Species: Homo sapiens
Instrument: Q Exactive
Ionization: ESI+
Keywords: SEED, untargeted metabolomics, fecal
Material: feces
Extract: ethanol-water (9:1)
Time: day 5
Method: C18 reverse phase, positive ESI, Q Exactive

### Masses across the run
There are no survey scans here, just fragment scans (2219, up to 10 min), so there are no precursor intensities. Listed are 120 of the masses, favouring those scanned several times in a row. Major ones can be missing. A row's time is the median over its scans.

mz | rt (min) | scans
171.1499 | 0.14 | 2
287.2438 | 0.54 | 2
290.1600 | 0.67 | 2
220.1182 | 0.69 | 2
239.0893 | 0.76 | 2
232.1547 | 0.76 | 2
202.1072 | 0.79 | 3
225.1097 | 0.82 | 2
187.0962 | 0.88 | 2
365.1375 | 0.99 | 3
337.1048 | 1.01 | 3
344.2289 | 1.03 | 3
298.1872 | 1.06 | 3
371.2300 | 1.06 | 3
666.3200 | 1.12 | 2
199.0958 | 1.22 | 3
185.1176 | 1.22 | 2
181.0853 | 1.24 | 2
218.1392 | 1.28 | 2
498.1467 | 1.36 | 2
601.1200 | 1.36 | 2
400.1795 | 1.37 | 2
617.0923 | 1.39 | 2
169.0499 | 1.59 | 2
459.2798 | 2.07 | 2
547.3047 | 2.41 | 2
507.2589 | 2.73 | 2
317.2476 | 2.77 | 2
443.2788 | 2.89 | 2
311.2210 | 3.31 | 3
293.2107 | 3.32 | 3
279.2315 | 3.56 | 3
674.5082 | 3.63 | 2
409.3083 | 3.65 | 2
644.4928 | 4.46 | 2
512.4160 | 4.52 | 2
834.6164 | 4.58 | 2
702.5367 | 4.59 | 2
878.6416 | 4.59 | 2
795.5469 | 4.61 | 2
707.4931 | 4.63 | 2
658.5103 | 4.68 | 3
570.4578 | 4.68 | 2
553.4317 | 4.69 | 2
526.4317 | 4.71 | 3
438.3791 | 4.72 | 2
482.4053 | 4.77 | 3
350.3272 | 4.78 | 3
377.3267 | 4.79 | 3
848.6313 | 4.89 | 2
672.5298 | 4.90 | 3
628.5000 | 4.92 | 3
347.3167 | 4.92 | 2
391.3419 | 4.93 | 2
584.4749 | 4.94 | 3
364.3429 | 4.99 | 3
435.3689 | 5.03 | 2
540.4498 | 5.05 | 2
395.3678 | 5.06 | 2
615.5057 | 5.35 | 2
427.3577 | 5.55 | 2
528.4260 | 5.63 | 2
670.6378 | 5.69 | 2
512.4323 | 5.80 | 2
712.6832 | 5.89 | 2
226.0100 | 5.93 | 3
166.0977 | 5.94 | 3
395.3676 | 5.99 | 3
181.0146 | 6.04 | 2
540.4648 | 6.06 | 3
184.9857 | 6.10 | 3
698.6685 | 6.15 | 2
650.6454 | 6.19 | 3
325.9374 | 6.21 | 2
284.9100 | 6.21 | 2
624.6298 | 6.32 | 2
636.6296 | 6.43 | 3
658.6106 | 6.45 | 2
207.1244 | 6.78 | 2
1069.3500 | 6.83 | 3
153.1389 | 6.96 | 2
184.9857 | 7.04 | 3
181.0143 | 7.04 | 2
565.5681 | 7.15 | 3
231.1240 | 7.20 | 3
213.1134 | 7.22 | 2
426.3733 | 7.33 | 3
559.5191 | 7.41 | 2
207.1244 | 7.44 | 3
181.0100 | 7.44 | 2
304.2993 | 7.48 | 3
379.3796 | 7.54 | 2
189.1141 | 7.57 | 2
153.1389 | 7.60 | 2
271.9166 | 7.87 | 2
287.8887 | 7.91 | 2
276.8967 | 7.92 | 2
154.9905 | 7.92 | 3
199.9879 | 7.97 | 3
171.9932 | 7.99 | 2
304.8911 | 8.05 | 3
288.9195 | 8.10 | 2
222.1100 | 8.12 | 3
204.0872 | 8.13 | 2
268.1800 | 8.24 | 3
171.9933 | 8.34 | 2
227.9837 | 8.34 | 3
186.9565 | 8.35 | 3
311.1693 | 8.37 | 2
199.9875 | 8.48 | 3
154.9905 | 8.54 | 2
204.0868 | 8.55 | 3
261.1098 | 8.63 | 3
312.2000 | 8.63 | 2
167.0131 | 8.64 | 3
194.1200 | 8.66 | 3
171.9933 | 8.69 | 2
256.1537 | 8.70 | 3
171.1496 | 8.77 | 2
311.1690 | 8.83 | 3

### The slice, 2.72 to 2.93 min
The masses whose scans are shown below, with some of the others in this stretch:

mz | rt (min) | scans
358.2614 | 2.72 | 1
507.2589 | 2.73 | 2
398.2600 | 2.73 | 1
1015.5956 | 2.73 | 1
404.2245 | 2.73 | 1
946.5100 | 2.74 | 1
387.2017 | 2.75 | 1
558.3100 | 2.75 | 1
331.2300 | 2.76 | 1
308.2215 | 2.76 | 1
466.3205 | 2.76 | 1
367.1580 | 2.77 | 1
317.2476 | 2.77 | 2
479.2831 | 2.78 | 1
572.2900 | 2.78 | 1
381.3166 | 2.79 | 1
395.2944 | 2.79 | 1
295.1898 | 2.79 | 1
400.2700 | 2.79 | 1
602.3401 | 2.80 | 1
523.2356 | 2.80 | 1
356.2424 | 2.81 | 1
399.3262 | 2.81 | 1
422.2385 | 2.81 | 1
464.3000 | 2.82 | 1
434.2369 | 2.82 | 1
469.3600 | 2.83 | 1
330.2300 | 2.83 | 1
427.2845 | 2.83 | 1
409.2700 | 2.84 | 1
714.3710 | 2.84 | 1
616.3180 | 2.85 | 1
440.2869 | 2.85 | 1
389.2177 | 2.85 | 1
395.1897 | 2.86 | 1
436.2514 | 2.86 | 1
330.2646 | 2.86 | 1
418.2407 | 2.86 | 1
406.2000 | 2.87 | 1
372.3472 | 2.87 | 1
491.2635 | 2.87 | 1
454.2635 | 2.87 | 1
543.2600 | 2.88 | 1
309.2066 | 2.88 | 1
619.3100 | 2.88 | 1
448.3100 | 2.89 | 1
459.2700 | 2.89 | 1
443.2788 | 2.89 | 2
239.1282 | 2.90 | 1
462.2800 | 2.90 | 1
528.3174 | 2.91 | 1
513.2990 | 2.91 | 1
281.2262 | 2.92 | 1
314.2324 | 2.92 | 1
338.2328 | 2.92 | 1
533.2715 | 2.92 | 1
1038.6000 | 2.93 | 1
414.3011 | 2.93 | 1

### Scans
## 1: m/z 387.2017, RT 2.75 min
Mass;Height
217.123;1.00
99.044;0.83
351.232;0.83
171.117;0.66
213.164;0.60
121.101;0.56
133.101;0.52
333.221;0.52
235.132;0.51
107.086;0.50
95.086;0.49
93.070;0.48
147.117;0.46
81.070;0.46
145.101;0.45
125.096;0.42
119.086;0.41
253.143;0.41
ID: Tentative composition C19H31O8+.
Assigned peaks:
253.143 C14H21O4+
235.132 C14H19O3+
213.164 C16H21+
171.117 C13H15+
147.117 C11H15+
145.101 C11H13+
133.101 C10H13+
125.096 C8H13O+
121.101 C9H13+
119.086 C9H11+
107.086 C8H11+
99.044 C5H7O2+
95.086 C7H11+
93.070 C7H9+
81.070 C6H9+

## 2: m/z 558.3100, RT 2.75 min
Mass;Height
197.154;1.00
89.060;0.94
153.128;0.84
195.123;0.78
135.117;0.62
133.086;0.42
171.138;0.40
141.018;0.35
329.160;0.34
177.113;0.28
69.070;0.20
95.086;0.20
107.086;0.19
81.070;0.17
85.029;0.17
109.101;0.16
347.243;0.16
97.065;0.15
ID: Tentative composition C24H48NO13+.
Assigned peaks:
347.243 C18H35O6+
197.154 C12H21O2+
195.123 C8H19O5+
177.113 C8H17O4+
171.138 C10H19O2+
153.128 C10H17O+
141.018 C6H5O4+
135.117 C10H15+
133.086 C6H13O3+
109.101 C8H13+
107.086 C8H11+
97.065 C6H9O+
95.086 C7H11+
89.060 C4H9O2+
85.029 C4H5O2+
81.070 C6H9+
69.070 C5H9+

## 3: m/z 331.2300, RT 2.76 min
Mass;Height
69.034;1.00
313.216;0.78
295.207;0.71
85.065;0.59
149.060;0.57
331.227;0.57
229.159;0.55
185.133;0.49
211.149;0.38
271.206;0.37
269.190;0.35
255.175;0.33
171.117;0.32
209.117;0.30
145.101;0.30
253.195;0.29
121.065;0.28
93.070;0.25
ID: Tentative composition C21H31O3+.
Assigned peaks:
331.227 C21H31O3+ (precursor)
313.216 C21H29O2+
295.207 C21H27O+
271.206 C19H27O+
269.190 C19H25O+
255.175 C18H23O+
253.195 C19H25+
229.159 C16H21O+
211.149 C16H19+
209.117 C12H17O3+
185.133 C14H17+
171.117 C13H15+
149.060 C9H9O2+
145.101 C11H13+
121.065 C8H9O+
93.070 C7H9+
85.065 C5H9O+
69.034 C4H5O+

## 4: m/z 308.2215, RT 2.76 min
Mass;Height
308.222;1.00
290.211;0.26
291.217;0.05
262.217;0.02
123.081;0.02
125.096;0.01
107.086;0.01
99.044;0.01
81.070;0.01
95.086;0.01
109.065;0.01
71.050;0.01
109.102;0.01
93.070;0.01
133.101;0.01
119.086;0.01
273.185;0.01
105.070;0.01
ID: Composition C18H30NO3+; not identified further.
Assigned peaks:
308.222 C18H30NO3+ (precursor)
290.211 C18H28NO2+
262.217 C17H28NO+
125.096 C8H13O+
123.081 C8H11O+
109.065 C7H9O+
107.086 C8H11+
99.044 C5H7O2+
95.086 C7H11+
81.070 C6H9+

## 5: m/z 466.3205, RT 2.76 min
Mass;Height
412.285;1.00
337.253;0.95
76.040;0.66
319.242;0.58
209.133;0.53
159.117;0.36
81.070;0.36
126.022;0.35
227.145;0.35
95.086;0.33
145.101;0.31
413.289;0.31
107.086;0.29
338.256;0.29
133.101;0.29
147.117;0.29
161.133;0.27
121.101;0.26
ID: [M+H]+ of C26H43NO6; best candidate, uncertain: glycocholic acid, CC(CCC(=O)NCC(=O)O)C1CCC2C3C(O)CC4CC(O)CCC4(C)C3CC(O)C12C. Class: Steroids and steroid derivatives.
Assigned peaks:
412.285 C26H38NO3+
337.253 C24H33O+
319.242 C24H31+
227.145 C16H19O+
209.133 C16H17+
161.133 C12H17+
159.117 C12H15+
147.117 C11H15+
145.101 C11H13+
133.101 C10H13+
121.101 C9H13+
107.086 C8H11+
95.086 C7H11+
81.070 C6H9+
76.040 C2H6NO2+
Structure candidates for C26H43NO6 [M+H]+, most likely first:
glycocholic acid, CC(CCC(=O)NCC(=O)O)C1CCC2C3C(O)CC4CC(O)CCC4(C)C3CC(O)C12C: 54%
CC(CCC(=O)NCC(=O)O)C1CCC2C3(O)CCC4CC(O)CCC4(C)C3CC(O)C12C: 7%
glycohyocholic acid, CC(CCC(=O)NCC(=O)O)C1CCC2C3C(O)C(O)C4CC(O)CCC4(C)C3CCC12C: 6%
not listed: 33%

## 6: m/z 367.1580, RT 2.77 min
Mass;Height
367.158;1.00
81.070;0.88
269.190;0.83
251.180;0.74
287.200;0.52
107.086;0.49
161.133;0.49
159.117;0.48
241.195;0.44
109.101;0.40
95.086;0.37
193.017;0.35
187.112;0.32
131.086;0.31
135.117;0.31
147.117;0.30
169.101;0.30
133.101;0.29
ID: Losses from the precursor: SO3 to 287.200. Candidate ion formulas, none certain: C19H27O5S+ 0.56. Under C19H27O5S+: fragments: 287.200 C19H27O2+, 269.190 C19H25O+, 241.195 C18H25+, 193.017 C6H9O5S+, 187.112 C13H15O+, 169.101 C13H13+, 161.133 C12H17+, 159.117 C12H15+, 147.117 C11H15+, 135.117 C10H15+, 133.101 C10H13+, 131.086 C10H11+, 109.101 C8H13+, 107.086 C8H11+, 95.086 C7H11+, 81.070 C6H9+. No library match. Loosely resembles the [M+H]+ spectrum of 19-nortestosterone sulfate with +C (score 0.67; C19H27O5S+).

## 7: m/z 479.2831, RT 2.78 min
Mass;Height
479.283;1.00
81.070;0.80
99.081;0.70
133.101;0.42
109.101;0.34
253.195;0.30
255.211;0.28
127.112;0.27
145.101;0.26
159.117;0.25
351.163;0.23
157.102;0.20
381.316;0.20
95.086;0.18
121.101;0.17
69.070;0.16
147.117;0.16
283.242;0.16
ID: Tentative composition C27H43O5S+.
Assigned peaks:
479.283 C27H43O5S+ (precursor)
381.316 C27H41O+
351.163 C19H27O4S+
283.242 C21H31+
255.211 C19H27+
253.195 C19H25+
159.117 C12H15+
157.102 C12H13+
147.117 C11H15+
145.101 C11H13+
133.101 C10H13+
127.112 C8H15O+
121.101 C9H13+
109.101 C8H13+
99.081 C6H11O+
95.086 C7H11+
81.070 C6H9+
69.070 C5H9+

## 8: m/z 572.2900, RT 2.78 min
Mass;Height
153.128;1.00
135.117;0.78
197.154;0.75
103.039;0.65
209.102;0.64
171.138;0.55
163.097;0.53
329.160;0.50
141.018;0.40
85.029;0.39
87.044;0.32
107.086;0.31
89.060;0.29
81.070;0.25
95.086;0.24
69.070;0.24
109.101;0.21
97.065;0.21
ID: Low-mass fragments fit 135.117 C10H15+, 109.101 C8H13+, 107.086 C8H11+, 103.039 C4H7O3+, 95.086 C7H11+, 89.060 C4H9O2+, 87.044 C4H7O2+, 85.029 C4H5O2+, 81.070 C6H9+, 69.070 C5H9+. Possible markers: 89.060 (polyethylene glycol unit). Candidate ion formulas, none certain: C28H46NO9S+ 0.26. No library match.

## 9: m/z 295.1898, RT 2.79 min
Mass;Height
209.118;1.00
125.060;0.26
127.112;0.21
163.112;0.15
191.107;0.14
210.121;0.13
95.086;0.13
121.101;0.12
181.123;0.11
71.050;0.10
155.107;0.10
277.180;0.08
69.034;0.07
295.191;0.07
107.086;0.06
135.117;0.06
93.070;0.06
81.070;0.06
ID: Likely formula C17H26O4 ([M+H]+, ion C17H27O4+).
Assigned peaks:
295.191 C17H27O4+ (precursor)
277.180 C17H25O3+
209.118 C12H17O3+
191.107 C12H15O2+
181.123 C11H17O2+
163.112 C11H15O+
155.107 C9H15O2+
135.117 C10H15+
127.112 C8H15O+
125.060 C7H9O2+
121.101 C9H13+
107.086 C8H11+
95.086 C7H11+
93.070 C7H9+
81.070 C6H9+
71.050 C4H7O+
69.034 C4H5O+

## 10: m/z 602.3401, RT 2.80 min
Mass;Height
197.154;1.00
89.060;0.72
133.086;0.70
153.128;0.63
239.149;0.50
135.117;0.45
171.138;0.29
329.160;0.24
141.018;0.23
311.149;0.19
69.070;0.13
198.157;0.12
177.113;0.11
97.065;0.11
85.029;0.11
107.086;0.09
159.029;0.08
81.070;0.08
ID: Low-mass fragments fit 135.117 C10H15+, 107.086 C8H11+, 89.060 C4H9O2+, 85.029 C4H5O2+, 81.070 C6H9+, 69.070 C5H9+. Possible markers: 89.060 (polyethylene glycol unit). Candidate ion formulas, none certain: C26H52NO14+ 0.13. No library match.

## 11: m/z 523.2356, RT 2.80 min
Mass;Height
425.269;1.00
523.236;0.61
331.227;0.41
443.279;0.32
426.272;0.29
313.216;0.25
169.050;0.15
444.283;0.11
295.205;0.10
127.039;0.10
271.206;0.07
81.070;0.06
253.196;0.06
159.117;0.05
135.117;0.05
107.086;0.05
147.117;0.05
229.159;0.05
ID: Losses from the precursor: SO3 to 443.279. Low-mass fragments fit 159.117 C12H15+, 81.070 C6H9+. No formula scored well. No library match.

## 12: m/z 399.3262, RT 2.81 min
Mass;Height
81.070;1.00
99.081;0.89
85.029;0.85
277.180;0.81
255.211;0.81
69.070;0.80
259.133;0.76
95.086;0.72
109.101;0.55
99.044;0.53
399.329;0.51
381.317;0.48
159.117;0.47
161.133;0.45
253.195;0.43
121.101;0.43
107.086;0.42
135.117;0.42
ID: Likely formula C27H42O2 ([M+H]+, ion C27H43O2+). Class: Steroids and steroid derivatives.
Assigned peaks:
399.329 C27H43O2+ (precursor)
381.317 C27H41O+
255.211 C19H27+
253.195 C19H25+
161.133 C12H17+
159.117 C12H15+
135.117 C10H15+
121.101 C9H13+
109.101 C8H13+
107.086 C8H11+
99.081 C6H11O+
99.044 C5H7O2+
95.086 C7H11+
85.029 C4H5O2+
81.070 C6H9+
69.070 C5H9+
Structure candidates for C27H42O2 [M+H]+, most likely first:
CC(C)=CCC(=O)C(C)C1CCC2C3CC=C4CCCC(O)C4(C)C3CCC12C: 24%
CC(C)C(=O)C=CC(C)C1CCC2C3CCC4=CC(O)CCC4(C)C3CCC12C (in silico): 3%
not listed: 73%

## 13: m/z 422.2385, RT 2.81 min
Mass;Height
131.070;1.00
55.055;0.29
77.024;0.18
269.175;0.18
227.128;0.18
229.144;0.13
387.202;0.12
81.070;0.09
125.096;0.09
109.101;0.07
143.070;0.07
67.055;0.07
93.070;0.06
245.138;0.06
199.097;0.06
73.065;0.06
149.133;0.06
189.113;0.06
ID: Tentative composition C19H36NO9+.
Assigned peaks:
387.202 C19H31O8+
269.175 C15H25O4+
245.138 C12H21O5+
229.144 C12H21O4+
227.128 C12H19O4+
199.097 C10H15O4+
189.113 C9H17O4+
149.133 C11H17+
143.070 C7H11O3+
131.070 C6H11O3+
125.096 C8H13O+
109.101 C8H13+
93.070 C7H9+
81.070 C6H9+
77.024 C2H5O3+
73.065 C4H9O+
67.055 C5H7+
55.055 C4H7+

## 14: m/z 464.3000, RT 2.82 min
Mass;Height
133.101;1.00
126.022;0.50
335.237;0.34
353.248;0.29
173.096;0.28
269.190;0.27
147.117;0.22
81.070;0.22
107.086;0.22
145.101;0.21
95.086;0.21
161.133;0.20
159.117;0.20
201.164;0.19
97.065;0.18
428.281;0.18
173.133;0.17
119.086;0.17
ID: Losses from the precursor: 2 H2O to 428.281. Low-mass fragments fit 173.133 C13H17+, 161.133 C12H17+, 159.117 C12H15+, 147.117 C11H15+, 145.101 C11H13+, 133.101 C10H13+, 119.086 C9H11+, 107.086 C8H11+, 95.086 C7H11+, 81.070 C6H9+. No formula scored well. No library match.

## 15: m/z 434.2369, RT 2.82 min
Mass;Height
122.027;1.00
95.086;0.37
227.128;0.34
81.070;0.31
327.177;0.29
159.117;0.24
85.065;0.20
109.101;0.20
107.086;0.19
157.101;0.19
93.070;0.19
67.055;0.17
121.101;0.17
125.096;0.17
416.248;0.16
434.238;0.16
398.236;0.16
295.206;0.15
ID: Likely formula C24H35NO4S ([M+H]+, ion C24H36NO4S+).
Assigned peaks:
434.238 C24H36NO4S+ (precursor)
327.177 C21H27OS+
295.206 C21H27O+
227.128 C12H19O4+
159.117 C12H15+
157.101 C12H13+
125.096 C8H13O+
122.027 C3H8NO2S+
121.101 C9H13+
109.101 C8H13+
107.086 C8H11+
95.086 C7H11+
93.070 C7H9+
85.065 C5H9O+
81.070 C6H9+
67.055 C5H7+
Structure candidates for C24H35NO4S [M+H]+, most likely first:
CC(=O)C1CCC2C3CCC4CC5(CCC4(C)C3C(=O)CC12C)NC(C(=O)O)CS5: 13%
CC(=O)C1CCC2C3CCC4=CC(=O)CC(SCC(N)C(=O)O)C4(C)C3CCC12C (in silico): 7%
not listed: 80%

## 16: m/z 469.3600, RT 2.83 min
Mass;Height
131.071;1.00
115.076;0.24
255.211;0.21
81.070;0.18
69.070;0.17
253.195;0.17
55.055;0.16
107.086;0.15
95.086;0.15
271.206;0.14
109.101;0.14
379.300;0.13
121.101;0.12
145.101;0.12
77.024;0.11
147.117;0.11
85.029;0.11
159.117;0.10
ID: Low-mass fragments fit 159.117 C12H15+, 147.117 C11H15+, 145.101 C11H13+, 121.101 C9H13+, 109.101 C8H13+, 107.086 C8H11+, 95.086 C7H11+, 85.029 C4H5O2+, 81.070 C6H9+, 77.024 C2H5O3+, 69.070 C5H9+, 55.055 C4H7+. No formula scored well. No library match.

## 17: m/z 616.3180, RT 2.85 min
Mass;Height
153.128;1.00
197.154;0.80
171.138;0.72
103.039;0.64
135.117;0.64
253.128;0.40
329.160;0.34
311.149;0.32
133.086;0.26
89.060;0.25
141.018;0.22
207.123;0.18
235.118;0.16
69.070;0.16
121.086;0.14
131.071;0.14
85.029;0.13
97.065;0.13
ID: Low-mass fragments fit 135.117 C10H15+, 121.086 C5H13O3+, 103.039 C4H7O3+, 89.060 C4H9O2+, 85.029 C4H5O2+, 69.070 C5H9+. Possible markers: 89.060 (polyethylene glycol unit). Candidate ion formulas, none certain: C26H50NO15+ 0.45. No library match.

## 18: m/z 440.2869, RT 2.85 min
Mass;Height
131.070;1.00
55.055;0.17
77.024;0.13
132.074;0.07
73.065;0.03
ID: Tentative composition C20H42NO9+. This scan alone may not settle the call.
Assigned peaks:
131.070 C6H11O3+
77.024 C2H5O3+
55.055 C4H7+

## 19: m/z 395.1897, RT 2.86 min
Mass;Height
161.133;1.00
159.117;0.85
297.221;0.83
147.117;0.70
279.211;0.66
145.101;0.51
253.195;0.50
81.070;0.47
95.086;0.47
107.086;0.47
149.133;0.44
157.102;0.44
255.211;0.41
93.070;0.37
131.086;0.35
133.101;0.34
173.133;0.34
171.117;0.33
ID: Tentative composition C15H32NaO10+. This ion alone may not settle the call.
Assigned peaks:
173.133 C13H17+
171.117 C13H15+
161.133 C12H17+
159.117 C12H15+
157.102 C12H13+
149.133 C11H17+
147.117 C11H15+
145.101 C11H13+
133.101 C10H13+
131.086 C10H11+
107.086 C8H11+
95.086 C7H11+
93.070 C7H9+
81.070 C6H9+

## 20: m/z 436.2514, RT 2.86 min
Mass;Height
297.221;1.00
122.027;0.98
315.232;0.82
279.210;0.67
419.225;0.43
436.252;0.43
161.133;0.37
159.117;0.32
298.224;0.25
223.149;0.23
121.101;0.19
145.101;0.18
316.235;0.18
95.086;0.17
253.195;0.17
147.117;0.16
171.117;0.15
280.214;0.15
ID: [M+H]+ of C24H37NO4S; best candidate, uncertain: CC(=O)C1C(SCC(N)C(=O)O)CC2C3CC=C4CC(O)CCC4(C)C3CCC21C.
Assigned peaks:
436.252 C24H38NO4S+ (precursor)
419.225 C24H35O4S+
315.232 C21H31O2+
297.221 C21H29O+
279.210 C21H27+
253.195 C19H25+
223.149 C17H19+
171.117 C13H15+
161.133 C12H17+
159.117 C12H15+
147.117 C11H15+
145.101 C11H13+
122.027 C3H8NO2S+
121.101 C9H13+
95.086 C7H11+
Structure candidates for C24H37NO4S [M+H]+, most likely first:
CC(=O)C1C(SCC(N)C(=O)O)CC2C3CC=C4CC(O)CCC4(C)C3CCC21C: 54%
not listed: 46%

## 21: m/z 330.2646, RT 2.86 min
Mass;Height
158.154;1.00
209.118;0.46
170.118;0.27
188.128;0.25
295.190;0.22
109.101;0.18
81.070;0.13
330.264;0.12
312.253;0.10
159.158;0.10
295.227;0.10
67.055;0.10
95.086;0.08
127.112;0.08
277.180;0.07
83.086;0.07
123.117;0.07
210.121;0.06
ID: Likely formula C18H35NO4 ([M+H]+, ion C18H36NO4+).
Assigned peaks:
330.264 C18H36NO4+ (precursor)
312.253 C18H34NO3+
295.227 C18H31O3+
188.128 C9H18NO3+
170.118 C9H16NO2+
158.154 C9H20NO+
127.112 C8H15O+
123.117 C9H15+
109.101 C8H13+
95.086 C7H11+
83.086 C6H11+
81.070 C6H9+
67.055 C5H7+

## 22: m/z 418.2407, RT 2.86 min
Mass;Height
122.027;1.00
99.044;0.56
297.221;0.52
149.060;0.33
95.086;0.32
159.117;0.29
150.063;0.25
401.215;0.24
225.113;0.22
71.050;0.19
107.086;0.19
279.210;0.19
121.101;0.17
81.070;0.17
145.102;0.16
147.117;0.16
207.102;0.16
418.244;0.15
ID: Losses from the precursor: NH3 to 401.215. Low-mass fragments fit 159.117 C12H15+, 147.117 C11H15+, 145.102 C11H13+, 121.101 C9H13+, 107.086 C8H11+, 95.086 C7H11+, 81.070 C6H9+, 71.050 C4H7O+. No formula scored well. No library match.

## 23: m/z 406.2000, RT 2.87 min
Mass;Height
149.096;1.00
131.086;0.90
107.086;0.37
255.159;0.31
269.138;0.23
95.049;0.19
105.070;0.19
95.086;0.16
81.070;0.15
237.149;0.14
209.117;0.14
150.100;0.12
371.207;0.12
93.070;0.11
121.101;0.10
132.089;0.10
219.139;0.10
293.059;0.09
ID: Low-mass fragments fit 131.086 C10H11+, 121.101 C9H13+, 107.086 C8H11+, 105.070 C8H9+, 95.086 C7H11+, 93.070 C7H9+, 81.070 C6H9+. No formula scored well. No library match.

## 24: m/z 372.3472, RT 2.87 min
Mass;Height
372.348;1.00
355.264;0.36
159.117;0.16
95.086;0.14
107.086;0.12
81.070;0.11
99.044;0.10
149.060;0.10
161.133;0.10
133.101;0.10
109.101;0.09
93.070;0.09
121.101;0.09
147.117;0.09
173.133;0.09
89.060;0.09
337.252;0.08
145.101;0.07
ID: Tentative composition C22H46NO3+.
Assigned peaks:
372.348 C22H46NO3+ (precursor)
173.133 C13H17+
161.133 C12H17+
159.117 C12H15+
147.117 C11H15+
145.101 C11H13+
133.101 C10H13+
121.101 C9H13+
109.101 C8H13+
107.086 C8H11+
99.044 C5H7O2+
95.086 C7H11+
93.070 C7H9+
81.070 C6H9+

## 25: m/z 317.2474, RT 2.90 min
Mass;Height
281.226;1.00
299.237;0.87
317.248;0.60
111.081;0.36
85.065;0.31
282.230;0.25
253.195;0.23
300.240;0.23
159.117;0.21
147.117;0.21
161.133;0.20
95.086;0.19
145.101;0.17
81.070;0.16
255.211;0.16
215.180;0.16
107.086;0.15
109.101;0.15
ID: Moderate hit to pregnenolone, O=C(C)C1CCC2C3CC=C4CC(O)CCC4(C)C3CCC12C; C21H32O2 as [M+H]+. The formula is firmer than the structure. Belongs to Lipids and lipid-like molecules / Steroids and steroid derivatives.
Assigned peaks:
317.248 C21H33O2+ (precursor)
299.237 C21H31O+
281.226 C21H29+
255.211 C19H27+
215.180 C16H23+
161.133 C12H17+
159.117 C12H15+
147.117 C11H15+
145.101 C11H13+
109.101 C8H13+
107.086 C8H11+
95.086 C7H11+
85.065 C5H9O+
81.070 C6H9+

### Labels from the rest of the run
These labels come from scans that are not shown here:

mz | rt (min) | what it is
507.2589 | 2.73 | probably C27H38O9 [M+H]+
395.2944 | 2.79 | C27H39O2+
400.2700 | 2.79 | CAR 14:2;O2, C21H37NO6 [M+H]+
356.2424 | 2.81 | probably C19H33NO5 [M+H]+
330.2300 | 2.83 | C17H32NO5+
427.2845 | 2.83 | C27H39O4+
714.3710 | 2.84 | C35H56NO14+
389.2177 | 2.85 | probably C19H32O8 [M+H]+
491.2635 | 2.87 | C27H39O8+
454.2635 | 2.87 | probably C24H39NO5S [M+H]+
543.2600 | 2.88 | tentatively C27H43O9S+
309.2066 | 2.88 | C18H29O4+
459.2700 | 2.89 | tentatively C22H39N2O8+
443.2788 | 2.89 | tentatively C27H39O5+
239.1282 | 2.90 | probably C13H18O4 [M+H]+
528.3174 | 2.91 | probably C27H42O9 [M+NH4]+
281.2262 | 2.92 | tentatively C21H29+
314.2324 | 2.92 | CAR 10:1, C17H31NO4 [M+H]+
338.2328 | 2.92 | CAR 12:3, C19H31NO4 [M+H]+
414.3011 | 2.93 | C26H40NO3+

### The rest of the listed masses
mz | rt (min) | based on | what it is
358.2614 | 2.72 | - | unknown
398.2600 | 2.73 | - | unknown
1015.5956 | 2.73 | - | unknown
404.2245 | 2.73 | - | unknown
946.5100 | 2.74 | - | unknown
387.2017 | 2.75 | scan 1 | tentatively C19H31O8+
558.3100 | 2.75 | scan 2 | tentatively C24H48NO13+
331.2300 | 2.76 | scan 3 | tentatively C21H31O3+
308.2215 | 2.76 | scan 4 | C18H30NO3+
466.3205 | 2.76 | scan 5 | tentatively glycocholic acid, C26H43NO6 [M+H]+
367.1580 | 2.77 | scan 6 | unknown
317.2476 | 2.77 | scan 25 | tentatively pregnenolone or an isomer, C21H32O2 [M+H]+
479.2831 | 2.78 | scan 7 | tentatively C27H43O5S+
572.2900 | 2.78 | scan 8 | unknown
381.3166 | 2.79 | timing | probably [M+H-H2O]+ of the molecule that gives 399.3262 (C27H42O2)
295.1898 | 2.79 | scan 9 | probably C17H26O4 [M+H]+
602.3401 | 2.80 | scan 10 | unknown
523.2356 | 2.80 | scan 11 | unknown
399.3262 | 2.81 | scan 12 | probably C27H42O2 [M+H]+
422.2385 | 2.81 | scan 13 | tentatively C19H36NO9+
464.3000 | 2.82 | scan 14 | unknown
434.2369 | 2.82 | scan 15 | probably C24H35NO4S [M+H]+
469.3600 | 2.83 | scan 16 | unknown
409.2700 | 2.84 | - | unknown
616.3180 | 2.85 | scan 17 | unknown
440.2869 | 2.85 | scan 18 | tentatively C20H42NO9+
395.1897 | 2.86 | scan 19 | tentatively C15H32NaO10+
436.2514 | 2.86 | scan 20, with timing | tentatively CC(=O)C1C(SCC(N)C(=O)O)CC2C3CC=C4CC(O)CCC4(C)C3CCC21C, C24H37NO4S [M+H]+, though it may just be [M+H-H2O]+ of the molecule that gives 454.2635 (C24H39NO5S)
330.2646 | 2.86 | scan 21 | probably C18H35NO4 [M+H]+
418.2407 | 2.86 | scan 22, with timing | probably [M+H-2H2O]+ of the molecule that gives 454.2635 (C24H39NO5S)
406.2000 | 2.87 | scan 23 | unknown
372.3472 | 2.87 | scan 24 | tentatively C22H46NO3+
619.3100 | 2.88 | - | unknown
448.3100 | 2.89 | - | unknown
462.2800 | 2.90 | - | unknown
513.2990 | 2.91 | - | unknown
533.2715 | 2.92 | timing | probably [M+Na]+ of the molecule that gives 528.3174 (C27H42O9)
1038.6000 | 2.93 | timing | probably [2M+NH4]+ of the molecule that gives 528.3174 (C27H42O9)

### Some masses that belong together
- At 2.81 min, 2 masses probably come from one molecule, C27H42O2: 399.3262 [M+H]+ and 381.3166 [M+H-H2O]+.
- At 2.87 min, 2 masses probably come from one molecule, C24H39NO5S: 454.2635 [M+H]+ and 418.2407 [M+H-2H2O]+.
- At 2.91 min, 3 masses probably come from one molecule, C27H42O9: 528.3174 [M+NH4]+, 533.2715 [M+Na]+ and 1038.6000 [2M+NH4]+.